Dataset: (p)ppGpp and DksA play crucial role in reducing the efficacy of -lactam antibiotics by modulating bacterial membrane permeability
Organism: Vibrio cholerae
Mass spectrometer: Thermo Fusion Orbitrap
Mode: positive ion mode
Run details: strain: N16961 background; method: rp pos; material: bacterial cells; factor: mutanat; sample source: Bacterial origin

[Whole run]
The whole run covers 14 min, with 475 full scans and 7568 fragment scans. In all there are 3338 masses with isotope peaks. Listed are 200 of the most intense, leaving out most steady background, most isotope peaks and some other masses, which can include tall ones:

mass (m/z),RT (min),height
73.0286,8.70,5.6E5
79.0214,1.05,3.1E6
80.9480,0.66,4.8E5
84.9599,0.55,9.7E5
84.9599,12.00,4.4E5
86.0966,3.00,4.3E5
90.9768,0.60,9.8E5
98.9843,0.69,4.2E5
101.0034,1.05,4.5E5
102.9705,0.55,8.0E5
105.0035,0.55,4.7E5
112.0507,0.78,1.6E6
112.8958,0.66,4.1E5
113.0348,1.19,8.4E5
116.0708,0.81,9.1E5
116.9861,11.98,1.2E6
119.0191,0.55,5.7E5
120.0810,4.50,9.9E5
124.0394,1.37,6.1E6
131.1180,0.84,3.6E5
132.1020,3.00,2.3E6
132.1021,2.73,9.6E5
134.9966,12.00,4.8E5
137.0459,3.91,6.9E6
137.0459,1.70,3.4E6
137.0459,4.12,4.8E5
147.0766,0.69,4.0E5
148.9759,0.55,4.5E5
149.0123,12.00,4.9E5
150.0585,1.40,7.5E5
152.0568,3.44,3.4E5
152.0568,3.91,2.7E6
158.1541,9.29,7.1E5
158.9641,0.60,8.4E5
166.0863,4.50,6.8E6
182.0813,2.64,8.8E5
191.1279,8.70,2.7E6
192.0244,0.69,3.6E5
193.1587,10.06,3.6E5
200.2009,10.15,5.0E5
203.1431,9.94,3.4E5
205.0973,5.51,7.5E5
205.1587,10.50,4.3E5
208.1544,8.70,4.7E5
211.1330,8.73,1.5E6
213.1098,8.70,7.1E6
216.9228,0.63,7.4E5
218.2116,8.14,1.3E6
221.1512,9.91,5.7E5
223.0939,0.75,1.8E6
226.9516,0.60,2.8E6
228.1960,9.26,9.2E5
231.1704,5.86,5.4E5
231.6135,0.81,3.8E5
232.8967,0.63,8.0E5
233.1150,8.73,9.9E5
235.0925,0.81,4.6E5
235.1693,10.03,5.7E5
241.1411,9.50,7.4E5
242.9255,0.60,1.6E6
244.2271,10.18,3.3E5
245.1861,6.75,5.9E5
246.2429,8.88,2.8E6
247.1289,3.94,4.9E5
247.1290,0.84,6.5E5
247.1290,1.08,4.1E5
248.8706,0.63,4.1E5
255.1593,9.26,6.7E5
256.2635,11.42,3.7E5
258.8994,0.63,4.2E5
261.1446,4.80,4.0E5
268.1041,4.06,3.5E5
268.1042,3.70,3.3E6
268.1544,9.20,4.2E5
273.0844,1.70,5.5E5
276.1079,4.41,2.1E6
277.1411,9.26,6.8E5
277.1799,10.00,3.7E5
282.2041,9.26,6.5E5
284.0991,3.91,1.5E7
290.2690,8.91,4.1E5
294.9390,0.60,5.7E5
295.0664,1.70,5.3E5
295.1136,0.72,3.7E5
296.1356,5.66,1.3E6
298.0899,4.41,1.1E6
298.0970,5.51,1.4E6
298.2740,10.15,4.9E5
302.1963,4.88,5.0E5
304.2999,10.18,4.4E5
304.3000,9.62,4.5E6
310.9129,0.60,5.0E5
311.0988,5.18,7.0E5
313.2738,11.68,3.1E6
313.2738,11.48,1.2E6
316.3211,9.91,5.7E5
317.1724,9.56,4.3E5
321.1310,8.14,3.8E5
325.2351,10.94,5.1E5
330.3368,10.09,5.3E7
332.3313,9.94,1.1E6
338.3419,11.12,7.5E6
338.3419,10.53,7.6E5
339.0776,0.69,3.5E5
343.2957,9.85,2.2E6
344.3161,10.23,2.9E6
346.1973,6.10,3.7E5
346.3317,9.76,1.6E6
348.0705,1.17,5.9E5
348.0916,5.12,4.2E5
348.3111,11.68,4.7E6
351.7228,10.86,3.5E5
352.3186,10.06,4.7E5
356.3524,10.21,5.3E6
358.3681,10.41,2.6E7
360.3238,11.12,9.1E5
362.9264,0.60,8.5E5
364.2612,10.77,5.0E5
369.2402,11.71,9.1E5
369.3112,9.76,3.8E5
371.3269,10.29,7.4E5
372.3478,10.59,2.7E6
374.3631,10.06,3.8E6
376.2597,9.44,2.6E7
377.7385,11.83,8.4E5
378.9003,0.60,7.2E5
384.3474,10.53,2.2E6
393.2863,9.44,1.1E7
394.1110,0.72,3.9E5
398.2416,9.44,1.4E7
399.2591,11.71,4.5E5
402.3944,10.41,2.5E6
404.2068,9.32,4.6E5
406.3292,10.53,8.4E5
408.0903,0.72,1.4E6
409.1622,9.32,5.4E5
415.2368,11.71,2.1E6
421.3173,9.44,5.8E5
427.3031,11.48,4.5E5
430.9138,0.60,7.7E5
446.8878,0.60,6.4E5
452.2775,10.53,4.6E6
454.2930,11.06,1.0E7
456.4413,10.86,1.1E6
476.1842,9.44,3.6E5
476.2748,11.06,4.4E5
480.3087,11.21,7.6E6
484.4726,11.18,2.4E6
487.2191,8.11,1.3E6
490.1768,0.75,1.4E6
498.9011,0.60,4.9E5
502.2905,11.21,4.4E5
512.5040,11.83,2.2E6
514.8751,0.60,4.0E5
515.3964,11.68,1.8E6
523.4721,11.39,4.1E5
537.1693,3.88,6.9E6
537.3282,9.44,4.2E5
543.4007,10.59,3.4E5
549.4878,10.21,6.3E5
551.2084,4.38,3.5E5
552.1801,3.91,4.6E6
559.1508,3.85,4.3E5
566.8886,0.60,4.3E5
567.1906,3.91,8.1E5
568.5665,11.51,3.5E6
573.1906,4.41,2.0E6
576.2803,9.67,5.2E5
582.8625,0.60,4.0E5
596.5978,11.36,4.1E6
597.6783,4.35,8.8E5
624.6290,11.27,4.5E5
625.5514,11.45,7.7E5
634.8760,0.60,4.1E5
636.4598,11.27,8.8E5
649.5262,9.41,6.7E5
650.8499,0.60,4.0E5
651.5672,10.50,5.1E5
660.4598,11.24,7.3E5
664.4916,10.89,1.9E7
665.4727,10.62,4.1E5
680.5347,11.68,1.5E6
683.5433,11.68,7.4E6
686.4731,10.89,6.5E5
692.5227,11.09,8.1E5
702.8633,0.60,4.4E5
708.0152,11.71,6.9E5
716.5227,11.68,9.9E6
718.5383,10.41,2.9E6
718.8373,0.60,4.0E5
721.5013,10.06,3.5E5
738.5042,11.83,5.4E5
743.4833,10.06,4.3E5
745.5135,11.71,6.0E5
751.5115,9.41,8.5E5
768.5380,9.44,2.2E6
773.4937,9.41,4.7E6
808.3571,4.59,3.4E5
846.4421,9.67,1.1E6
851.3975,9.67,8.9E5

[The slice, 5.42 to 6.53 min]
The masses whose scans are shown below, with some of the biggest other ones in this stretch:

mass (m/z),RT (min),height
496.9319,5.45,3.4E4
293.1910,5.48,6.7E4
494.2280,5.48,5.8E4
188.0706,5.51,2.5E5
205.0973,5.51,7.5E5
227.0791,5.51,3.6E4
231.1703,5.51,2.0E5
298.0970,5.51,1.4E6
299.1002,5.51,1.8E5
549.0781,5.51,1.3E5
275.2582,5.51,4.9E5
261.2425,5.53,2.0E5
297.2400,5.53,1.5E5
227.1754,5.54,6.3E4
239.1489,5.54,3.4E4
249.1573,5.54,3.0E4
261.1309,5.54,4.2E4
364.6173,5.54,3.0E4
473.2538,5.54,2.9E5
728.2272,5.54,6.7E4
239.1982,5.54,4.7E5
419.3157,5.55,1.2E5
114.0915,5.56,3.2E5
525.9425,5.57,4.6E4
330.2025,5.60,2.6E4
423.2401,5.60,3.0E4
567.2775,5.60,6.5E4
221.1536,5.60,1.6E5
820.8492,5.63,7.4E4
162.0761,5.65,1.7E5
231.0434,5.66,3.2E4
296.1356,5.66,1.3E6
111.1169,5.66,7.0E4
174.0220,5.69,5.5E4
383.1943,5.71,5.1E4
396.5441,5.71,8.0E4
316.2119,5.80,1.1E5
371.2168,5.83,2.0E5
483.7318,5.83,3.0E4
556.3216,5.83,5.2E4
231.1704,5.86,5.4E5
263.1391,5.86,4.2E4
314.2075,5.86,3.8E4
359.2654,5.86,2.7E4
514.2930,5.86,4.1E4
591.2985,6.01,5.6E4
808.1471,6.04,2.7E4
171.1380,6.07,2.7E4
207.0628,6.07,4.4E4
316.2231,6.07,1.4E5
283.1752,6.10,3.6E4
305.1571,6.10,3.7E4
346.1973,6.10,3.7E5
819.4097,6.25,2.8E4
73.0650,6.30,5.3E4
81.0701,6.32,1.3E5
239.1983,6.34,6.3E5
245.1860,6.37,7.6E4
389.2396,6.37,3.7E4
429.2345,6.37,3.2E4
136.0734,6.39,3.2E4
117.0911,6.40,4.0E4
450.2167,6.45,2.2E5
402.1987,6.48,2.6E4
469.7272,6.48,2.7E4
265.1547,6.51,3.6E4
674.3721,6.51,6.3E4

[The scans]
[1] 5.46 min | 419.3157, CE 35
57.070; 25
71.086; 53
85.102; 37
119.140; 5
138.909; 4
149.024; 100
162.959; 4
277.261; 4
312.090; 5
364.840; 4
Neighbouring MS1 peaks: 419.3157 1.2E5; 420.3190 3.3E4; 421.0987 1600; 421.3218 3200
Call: Formula only (level 4): C26H42O4, [M+H]+.
Peak formulas, by exact mass:
57.070 C4H9+
71.086 C5H11+
85.102 C6H13+
149.024 C8H5O3+

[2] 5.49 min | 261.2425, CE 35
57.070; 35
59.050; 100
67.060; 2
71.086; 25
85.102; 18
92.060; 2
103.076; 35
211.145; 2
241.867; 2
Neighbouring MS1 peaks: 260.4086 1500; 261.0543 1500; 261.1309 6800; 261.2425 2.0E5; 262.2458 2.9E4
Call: Ion C15H33O3+, likely [M+H]+ of C15H32O3; structure open. Confidence 0.97. Likely class: Organooxygen compounds.
Peak formulas, by exact mass:
57.070 C4H9+
59.050 C3H7O+
71.086 C5H11+ loss of C10H22O3
85.102 C6H13+ loss of C9H20O3
103.076 C5H11O2+ loss of C10H22O
Possible structures for C15H32O3 [M+H]+ (probability):
1-[2-(2-methoxyethoxy)ethoxy]decane, CCCCCCCCCCOCCOCCOC, p=0.45
other, p=0.55

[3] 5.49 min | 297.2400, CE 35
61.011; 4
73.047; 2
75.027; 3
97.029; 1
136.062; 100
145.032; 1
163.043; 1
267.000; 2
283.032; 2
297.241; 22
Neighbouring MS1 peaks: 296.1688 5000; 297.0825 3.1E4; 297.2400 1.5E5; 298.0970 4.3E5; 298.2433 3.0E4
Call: Ion formula C16H34NaO3+; adduct and structure open. This ion alone may not settle the call. Some main peaks are unassigned, so the spectrum may be mixed.

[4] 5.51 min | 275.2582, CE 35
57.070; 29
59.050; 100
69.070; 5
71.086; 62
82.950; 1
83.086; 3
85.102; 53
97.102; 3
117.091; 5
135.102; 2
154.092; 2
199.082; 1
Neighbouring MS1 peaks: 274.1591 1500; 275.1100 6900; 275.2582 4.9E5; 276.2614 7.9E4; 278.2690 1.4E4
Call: Ion C16H35O3+, likely [M+H]+ of C16H34O3; structure open. Confidence 0.99.
Peak formulas, by exact mass:
57.070 C4H9+
59.050 C3H7O+
69.070 C5H9+
71.086 C5H11+
85.102 C6H13+ loss of C10H22O3
117.091 C6H13O2+ loss of C10H22O
Possible structures for C16H34O3 [M+H]+ (probability):
1-(1-decoxypropan-2-yloxy)propan-2-ol, CCCCCCCCCCOCC(C)OCC(C)O, p=0.11
CC(C)CCCC(C)CCOCC(C)OCC(C)O (in silico), p=0.08
other, p=0.81

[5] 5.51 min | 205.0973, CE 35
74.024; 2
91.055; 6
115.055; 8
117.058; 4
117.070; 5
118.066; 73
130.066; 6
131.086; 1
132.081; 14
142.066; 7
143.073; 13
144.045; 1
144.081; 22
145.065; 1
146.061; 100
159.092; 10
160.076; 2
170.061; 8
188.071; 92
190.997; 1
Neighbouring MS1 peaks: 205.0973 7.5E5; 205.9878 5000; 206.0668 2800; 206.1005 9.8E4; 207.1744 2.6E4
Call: Level 2: Tryptophan | C11H12N2O2 | [M+H]+ | NC(Cc1c[nH]c2ccccc12)C(=O)O.
Peak formulas, by exact mass:
74.024 C2H4NO2+ loss of C9H9N
91.055 C7H7+ loss of C4H6N2O2
115.055 C9H7+ loss of C2H6N2O2
117.070 C9H9+ loss of C2H4N2O2
118.066 C8H8N+ (*c1c[nH]c2ccccc12)
130.066 C9H8N+ indolylmethyl (quinolinium)
132.081 C9H10N+ (*Cc1c[nH]c2ccccc12)
142.066 C10H8N+ loss of CH5NO2
143.073 C10H9N+•
144.081 C10H10N+ loss of CH3NO2
146.061 C9H8NO+ loss of C2H5NO
159.092 C10H11N2+ tryptophan immonium
160.076 C10H10NO+ loss of CH3NO
170.061 C11H8NO+ loss of H2O + NH3
188.071 C11H10NO2+ loss of NH3

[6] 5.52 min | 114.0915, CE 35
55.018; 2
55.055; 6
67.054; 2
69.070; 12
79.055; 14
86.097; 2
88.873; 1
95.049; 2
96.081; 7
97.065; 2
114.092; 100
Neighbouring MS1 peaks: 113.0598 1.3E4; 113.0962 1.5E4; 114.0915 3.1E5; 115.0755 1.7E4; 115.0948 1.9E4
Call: Ion formula C6H12NO+; adduct and structure open. Confidence 1.00.
Peak formulas, by exact mass:
55.018 C3H3O+ loss of C3H9N
55.055 C4H7+ loss of C2H5NO
67.054 C5H7+ loss of CH5NO
69.070 C5H9+ loss of CH3NO
79.055 C6H7+ loss of H2O + NH3
86.097 C5H12N+ loss of CO
96.081 C6H10N+ loss of H2O
97.065 C6H9O+ loss of NH3
114.092 precursor

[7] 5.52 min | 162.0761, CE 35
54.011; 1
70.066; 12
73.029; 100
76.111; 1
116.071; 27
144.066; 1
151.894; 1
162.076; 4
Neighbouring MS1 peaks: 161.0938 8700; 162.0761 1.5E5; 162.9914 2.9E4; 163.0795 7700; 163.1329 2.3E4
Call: Ion formula C6H12NO4+; adduct and structure open. Confidence 0.99.
Peak formulas, by exact mass:
70.066 C4H8N+ loss of C2H4O4
73.029 C3H5O2+ loss of C3H7NO2
116.071 C5H10NO2+ loss of CH2O2
162.076 precursor

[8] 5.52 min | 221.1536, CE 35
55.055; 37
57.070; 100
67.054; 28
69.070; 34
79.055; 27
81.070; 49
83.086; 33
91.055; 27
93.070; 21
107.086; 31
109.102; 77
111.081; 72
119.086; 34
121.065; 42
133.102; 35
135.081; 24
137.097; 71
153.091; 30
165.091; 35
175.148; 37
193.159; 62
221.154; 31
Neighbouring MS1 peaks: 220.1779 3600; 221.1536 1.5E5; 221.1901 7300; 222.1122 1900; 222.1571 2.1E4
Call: Ion formula C14H21O2+; adduct and structure open. Confidence 1.00.
Peak formulas, by exact mass:
55.055 C4H7+ loss of C10H14O2
57.070 C4H9+ loss of C10H12O2
67.054 C5H7+ loss of C9H14O2
69.070 C5H9+ loss of C9H12O2
79.055 C6H7+ loss of C8H14O2
81.070 C6H9+ loss of C8H12O2
83.086 C6H11+ loss of C8H10O2
91.055 C7H7+ loss of C7H14O2
93.070 C7H9+ loss of C7H12O2
107.086 C8H11+ loss of C6H10O2
109.102 C8H13+ loss of C6H8O2
111.081 C7H11O+ loss of C7H10O
119.086 C9H11+ loss of C5H10O2
121.065 C8H9O+ loss of C6H12O
133.102 C10H13+ loss of C4H8O2
135.081 C9H11O+ loss of C5H10O
137.097 C9H13O+ loss of C5H8O
153.091 C9H13O2+ loss of C5H8
165.091 C10H13O2+ loss of C4H8
175.148 C13H19+ loss of CH2O2
193.159 C13H21O+ loss of CO
221.154 precursor

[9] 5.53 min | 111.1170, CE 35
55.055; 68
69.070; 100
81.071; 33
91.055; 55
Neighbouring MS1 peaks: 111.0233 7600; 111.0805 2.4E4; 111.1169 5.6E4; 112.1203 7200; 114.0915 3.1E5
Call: Ion formula C8H15+; adduct and structure open. Confidence 1.00.
Peak formulas, by exact mass:
55.055 C4H7+ loss of C4H8
69.070 C5H9+ loss of C3H6
81.071 C6H9+ loss of C2H6

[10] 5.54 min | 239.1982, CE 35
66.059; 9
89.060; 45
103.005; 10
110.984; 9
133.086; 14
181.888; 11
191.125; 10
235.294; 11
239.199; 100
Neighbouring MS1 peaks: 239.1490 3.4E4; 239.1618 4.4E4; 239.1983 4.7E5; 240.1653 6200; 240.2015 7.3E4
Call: Ion formula C13H28NaO2+; adduct and structure open. This ion alone may not settle the call.

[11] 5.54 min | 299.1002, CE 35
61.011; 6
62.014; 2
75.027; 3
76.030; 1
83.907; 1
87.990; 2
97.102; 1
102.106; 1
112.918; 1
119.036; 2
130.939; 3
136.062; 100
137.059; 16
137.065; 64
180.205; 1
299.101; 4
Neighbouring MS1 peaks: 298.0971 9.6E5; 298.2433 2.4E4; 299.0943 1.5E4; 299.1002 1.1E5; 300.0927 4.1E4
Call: Ion C11H16N5O3S+, likely [M+H]+ of C11H15N5O3S; structure open. The selected precursor is its M+1 isotope peak. Confidence 0.71.

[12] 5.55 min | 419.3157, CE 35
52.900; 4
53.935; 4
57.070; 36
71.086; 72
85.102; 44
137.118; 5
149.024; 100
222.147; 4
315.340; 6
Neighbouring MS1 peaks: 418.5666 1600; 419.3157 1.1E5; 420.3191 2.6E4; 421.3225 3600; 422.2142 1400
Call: Best formula C26H42O4 as [M+H]+; not identified further.
Peak formulas, by exact mass:
57.070 C4H9+
71.086 C5H11+
85.102 C6H13+
149.024 C8H5O3+

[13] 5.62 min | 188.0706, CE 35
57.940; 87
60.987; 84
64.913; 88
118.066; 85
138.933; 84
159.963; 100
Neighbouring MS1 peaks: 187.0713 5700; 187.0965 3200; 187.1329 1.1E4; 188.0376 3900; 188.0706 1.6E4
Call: Elutes with scan 5, and the two masses fit one molecule, C11H12N2O2, as [M+H]+ there and [M+H-NH3]+ here. That would make the ion C11H10NO2+.

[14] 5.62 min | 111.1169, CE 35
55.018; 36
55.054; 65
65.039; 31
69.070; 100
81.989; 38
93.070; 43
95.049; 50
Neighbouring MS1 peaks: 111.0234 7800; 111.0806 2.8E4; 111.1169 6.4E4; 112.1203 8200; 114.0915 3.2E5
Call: Ion formula C8H15+; adduct and structure open.

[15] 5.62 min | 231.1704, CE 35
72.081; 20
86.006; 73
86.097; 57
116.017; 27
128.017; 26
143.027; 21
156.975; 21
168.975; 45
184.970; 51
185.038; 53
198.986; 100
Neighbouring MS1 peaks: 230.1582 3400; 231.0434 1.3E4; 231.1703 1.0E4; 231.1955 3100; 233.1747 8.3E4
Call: Tentative composition C11H23N2O3+. A better scan would help confirm this. Some main peaks are unassigned, so the spectrum may be mixed. The spectrum may be mixed.

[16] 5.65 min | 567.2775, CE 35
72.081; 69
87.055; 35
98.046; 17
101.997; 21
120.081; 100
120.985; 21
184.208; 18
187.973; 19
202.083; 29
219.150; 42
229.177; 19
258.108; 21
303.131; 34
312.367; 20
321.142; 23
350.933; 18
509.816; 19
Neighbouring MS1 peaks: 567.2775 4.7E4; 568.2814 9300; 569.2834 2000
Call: Tentative composition C25H39N6O9+. Confidence 0.55.
Peak formulas, by exact mass:
72.081 C4H10N+
87.055 C3H7N2O+
120.081 C8H10N+
184.208 C12H26N+
202.083 C7H12N3O4+
219.150 C13H19N2O+
229.177 C9H21N6O+
303.131 C11H19N4O6+
321.142 C11H21N4O7+

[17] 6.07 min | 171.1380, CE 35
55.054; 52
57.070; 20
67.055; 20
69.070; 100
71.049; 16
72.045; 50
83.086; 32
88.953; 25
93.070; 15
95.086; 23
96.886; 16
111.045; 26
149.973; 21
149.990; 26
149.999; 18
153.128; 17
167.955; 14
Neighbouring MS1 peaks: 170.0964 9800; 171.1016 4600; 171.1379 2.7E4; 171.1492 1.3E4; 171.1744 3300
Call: Ion C10H19O2+, likely [M+H]+ of C10H18O2; structure open. Confidence 0.96.
Peak formulas, by exact mass:
55.054 C4H7+ loss of C6H12O2
57.070 C4H9+ loss of C6H10O2
67.055 C5H7+ loss of C5H12O2
69.070 C5H9+ loss of C5H10O2
71.049 C4H7O+ loss of C6H12O
83.086 C6H11+ loss of C4H8O2
93.070 C7H9+
95.086 C7H11+ loss of C3H8O2
153.128 C10H17O+ loss of H2O

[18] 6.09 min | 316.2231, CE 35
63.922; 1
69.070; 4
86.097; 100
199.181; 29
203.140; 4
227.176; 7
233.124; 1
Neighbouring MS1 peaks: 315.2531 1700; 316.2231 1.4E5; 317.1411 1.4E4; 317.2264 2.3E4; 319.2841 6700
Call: Ion C15H30N3O4+, likely [M+H]+ of C15H29N3O4; structure open. Confidence 1.00. Likely class: Polypeptides.
Peak formulas, by exact mass:
86.097 C5H12N+
199.181 C11H23N2O+ loss of C4H7NO3
203.140 C9H19N2O3+ loss of C6H11NO
227.176 C12H23N2O2+ loss of C3H7NO2
Possible structures for C15H29N3O4 [M+H]+ (probability):
Ile-Ile-Ala, CCC(C)C(N)C(=O)NC(C(=O)NC(C)C(=O)O)C(C)CC, p=0.09
Leu-Leu-Ala, CC(C)CC(N)C(=O)NC(CC(C)C)C(=O)NC(C)C(=O)O, p=0.06
Ile-Leu-Ala, CCC(C)C(N)C(=O)NC(CC(C)C)C(=O)NC(C)C(=O)O, p=0.06
Leu-Ile-Ala, CCC(C)C(NC(=O)C(N)CC(C)C)C(=O)NC(C)C(=O)O, p=0.05
other, p=0.74

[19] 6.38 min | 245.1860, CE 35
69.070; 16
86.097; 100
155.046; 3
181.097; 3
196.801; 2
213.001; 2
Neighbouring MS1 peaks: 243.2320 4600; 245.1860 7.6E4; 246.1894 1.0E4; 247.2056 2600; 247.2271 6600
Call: [M+H]+ of C12H24N2O3; a weak lead is H-Leu-Ile-OH, CCC(C)C(NC(=O)C(N)CC(C)C)C(=O)O or something close to it. Confidence 0.57. Likely class: Carboxylic acids and derivatives.
Peak formulas, by exact mass:
69.070 C5H9+ loss of C7H16N2O3
86.097 C5H12N+ loss of C7H13NO3

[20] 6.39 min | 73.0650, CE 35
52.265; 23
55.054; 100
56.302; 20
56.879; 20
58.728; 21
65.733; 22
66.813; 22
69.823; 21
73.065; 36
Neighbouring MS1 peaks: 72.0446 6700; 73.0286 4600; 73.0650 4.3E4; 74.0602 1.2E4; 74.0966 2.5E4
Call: Ion formula C4H9O+; adduct and structure open. A better scan would help confirm this. Some main peaks are unassigned, so the spectrum may be mixed.

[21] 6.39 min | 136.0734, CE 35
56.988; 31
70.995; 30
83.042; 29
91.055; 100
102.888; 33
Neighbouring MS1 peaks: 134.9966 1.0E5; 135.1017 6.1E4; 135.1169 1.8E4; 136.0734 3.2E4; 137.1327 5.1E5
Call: Ion formula C6H11NNaO+; adduct and structure open. This ion alone may not settle the call.

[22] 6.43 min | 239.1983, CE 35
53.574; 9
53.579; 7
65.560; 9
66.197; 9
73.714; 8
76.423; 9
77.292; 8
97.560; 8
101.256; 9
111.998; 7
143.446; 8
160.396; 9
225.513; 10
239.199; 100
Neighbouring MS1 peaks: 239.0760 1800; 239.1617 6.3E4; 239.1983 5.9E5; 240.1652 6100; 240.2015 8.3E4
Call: Tentative composition C13H28NaO2+. This ion alone may not settle the call.

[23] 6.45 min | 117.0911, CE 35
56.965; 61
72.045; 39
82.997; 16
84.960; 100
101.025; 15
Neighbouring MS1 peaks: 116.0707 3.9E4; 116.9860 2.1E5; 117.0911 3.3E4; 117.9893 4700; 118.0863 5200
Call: Ion C6H13O2+, likely [M+H]+ of C6H12O2; structure open. Some main peaks are unassigned, so the spectrum may be mixed. The spectrum may be mixed.

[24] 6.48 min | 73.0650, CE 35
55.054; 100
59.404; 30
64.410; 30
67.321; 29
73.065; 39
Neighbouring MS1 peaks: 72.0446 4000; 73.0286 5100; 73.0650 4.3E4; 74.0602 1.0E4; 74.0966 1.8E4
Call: Ion formula C4H9O+; adduct and structure open. A better scan would help confirm this. Confidence 0.98.
Peak formulas, by exact mass:
55.054 C4H7+ loss of H2O
73.065 precursor
Possible structures for C4H8O [M+H]+ (probability):
2-methylpropanal, CC(C)C=O, p=0.13
Butanone, CCC(C)=O, p=0.08
Butanal, CCCC=O, p=0.04
other, p=0.75

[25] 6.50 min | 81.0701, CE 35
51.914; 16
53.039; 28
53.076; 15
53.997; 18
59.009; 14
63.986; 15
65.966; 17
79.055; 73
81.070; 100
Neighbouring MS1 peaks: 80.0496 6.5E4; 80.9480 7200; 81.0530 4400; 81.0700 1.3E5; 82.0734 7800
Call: Ion formula C6H9+; adduct and structure open. A better scan would help confirm this.

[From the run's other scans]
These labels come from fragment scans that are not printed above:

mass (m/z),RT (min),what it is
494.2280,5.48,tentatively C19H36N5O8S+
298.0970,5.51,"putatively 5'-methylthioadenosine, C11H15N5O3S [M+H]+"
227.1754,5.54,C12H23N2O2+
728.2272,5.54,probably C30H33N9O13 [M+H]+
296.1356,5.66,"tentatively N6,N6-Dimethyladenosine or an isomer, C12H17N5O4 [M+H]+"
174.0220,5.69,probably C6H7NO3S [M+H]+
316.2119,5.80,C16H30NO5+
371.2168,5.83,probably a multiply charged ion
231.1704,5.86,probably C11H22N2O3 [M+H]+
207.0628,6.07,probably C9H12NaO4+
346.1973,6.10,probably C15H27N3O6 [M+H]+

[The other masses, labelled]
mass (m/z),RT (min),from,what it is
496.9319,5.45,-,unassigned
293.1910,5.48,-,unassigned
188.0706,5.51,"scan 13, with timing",probably [M+H-NH3]+ of the molecule that gives 205.0973 (putatively Tryptophan)
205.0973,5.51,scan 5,"putatively Tryptophan, C11H12N2O2 [M+H]+"
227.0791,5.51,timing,probably [M+Na]+ of the molecule that gives 205.0973 (putatively Tryptophan)
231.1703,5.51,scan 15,tentatively C11H23N2O3+ (the spectrum may be mixed)
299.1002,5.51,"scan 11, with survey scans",probably an isotope peak of 298.0970
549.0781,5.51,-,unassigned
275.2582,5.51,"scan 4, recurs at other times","probably C16H34O3 [M+H]+ (perhaps background, or a peak's tail)"
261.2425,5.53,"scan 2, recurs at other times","probably C15H32O3 [M+H]+ (perhaps background, or a peak's tail)"
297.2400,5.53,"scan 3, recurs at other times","probably C16H34NaO3+ (the spectrum may be mixed) (perhaps background, or a peak's tail)"
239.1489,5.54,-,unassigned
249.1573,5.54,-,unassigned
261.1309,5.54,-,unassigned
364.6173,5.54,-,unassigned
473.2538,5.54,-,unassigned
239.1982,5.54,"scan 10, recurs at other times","probably C13H28NaO2+ (perhaps background, or a peak's tail)"
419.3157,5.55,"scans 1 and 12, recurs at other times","probably C26H42O4 [M+H]+ (perhaps background, or a peak's tail)"
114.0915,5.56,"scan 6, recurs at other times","C6H12NO+ (perhaps background, or a peak's tail)"
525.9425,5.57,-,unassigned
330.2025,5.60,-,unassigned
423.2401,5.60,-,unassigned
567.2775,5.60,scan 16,tentatively C25H39N6O9+
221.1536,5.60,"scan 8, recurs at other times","C14H21O2+ (perhaps background, or a peak's tail)"
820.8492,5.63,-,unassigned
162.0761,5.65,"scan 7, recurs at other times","C6H12NO4+ (perhaps background, or a peak's tail)"
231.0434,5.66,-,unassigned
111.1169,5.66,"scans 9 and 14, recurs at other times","C8H15+ (perhaps background, or a peak's tail)"
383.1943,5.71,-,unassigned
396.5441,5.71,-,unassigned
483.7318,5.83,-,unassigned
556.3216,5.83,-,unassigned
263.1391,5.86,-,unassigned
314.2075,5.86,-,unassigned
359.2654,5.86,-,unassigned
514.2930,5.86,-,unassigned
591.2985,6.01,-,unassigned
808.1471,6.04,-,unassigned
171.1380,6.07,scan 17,probably C10H18O2 [M+H]+
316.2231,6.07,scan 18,probably C15H29N3O4 [M+H]+
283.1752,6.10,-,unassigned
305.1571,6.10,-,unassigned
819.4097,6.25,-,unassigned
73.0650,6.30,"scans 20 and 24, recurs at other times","probably C4H9O+ (the spectrum may be mixed) (perhaps background, or a peak's tail)"
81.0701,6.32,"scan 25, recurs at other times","probably C6H9+ (perhaps background, or a peak's tail)"
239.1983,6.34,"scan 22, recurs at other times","tentatively C13H28NaO2+ (perhaps background, or a peak's tail)"
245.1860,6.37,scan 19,"tentatively H-Leu-Ile-OH or an isomer, C12H24N2O3 [M+H]+"
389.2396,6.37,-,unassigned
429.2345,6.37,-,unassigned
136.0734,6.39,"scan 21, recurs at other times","probably C6H11NNaO+ (perhaps background, or a peak's tail)"
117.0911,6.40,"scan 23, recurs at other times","probably C6H12O2 [M+H]+ (the spectrum may be mixed) (perhaps background, or a peak's tail)"
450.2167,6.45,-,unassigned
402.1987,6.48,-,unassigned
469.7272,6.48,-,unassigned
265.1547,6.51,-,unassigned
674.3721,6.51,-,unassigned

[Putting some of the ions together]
- At 5.51 min, 3 masses probably come from one molecule, putatively Tryptophan (C11H12N2O2): 205.0973 [M+H]+, 227.0791 [M+Na]+ and 188.0706 [M+H-NH3]+.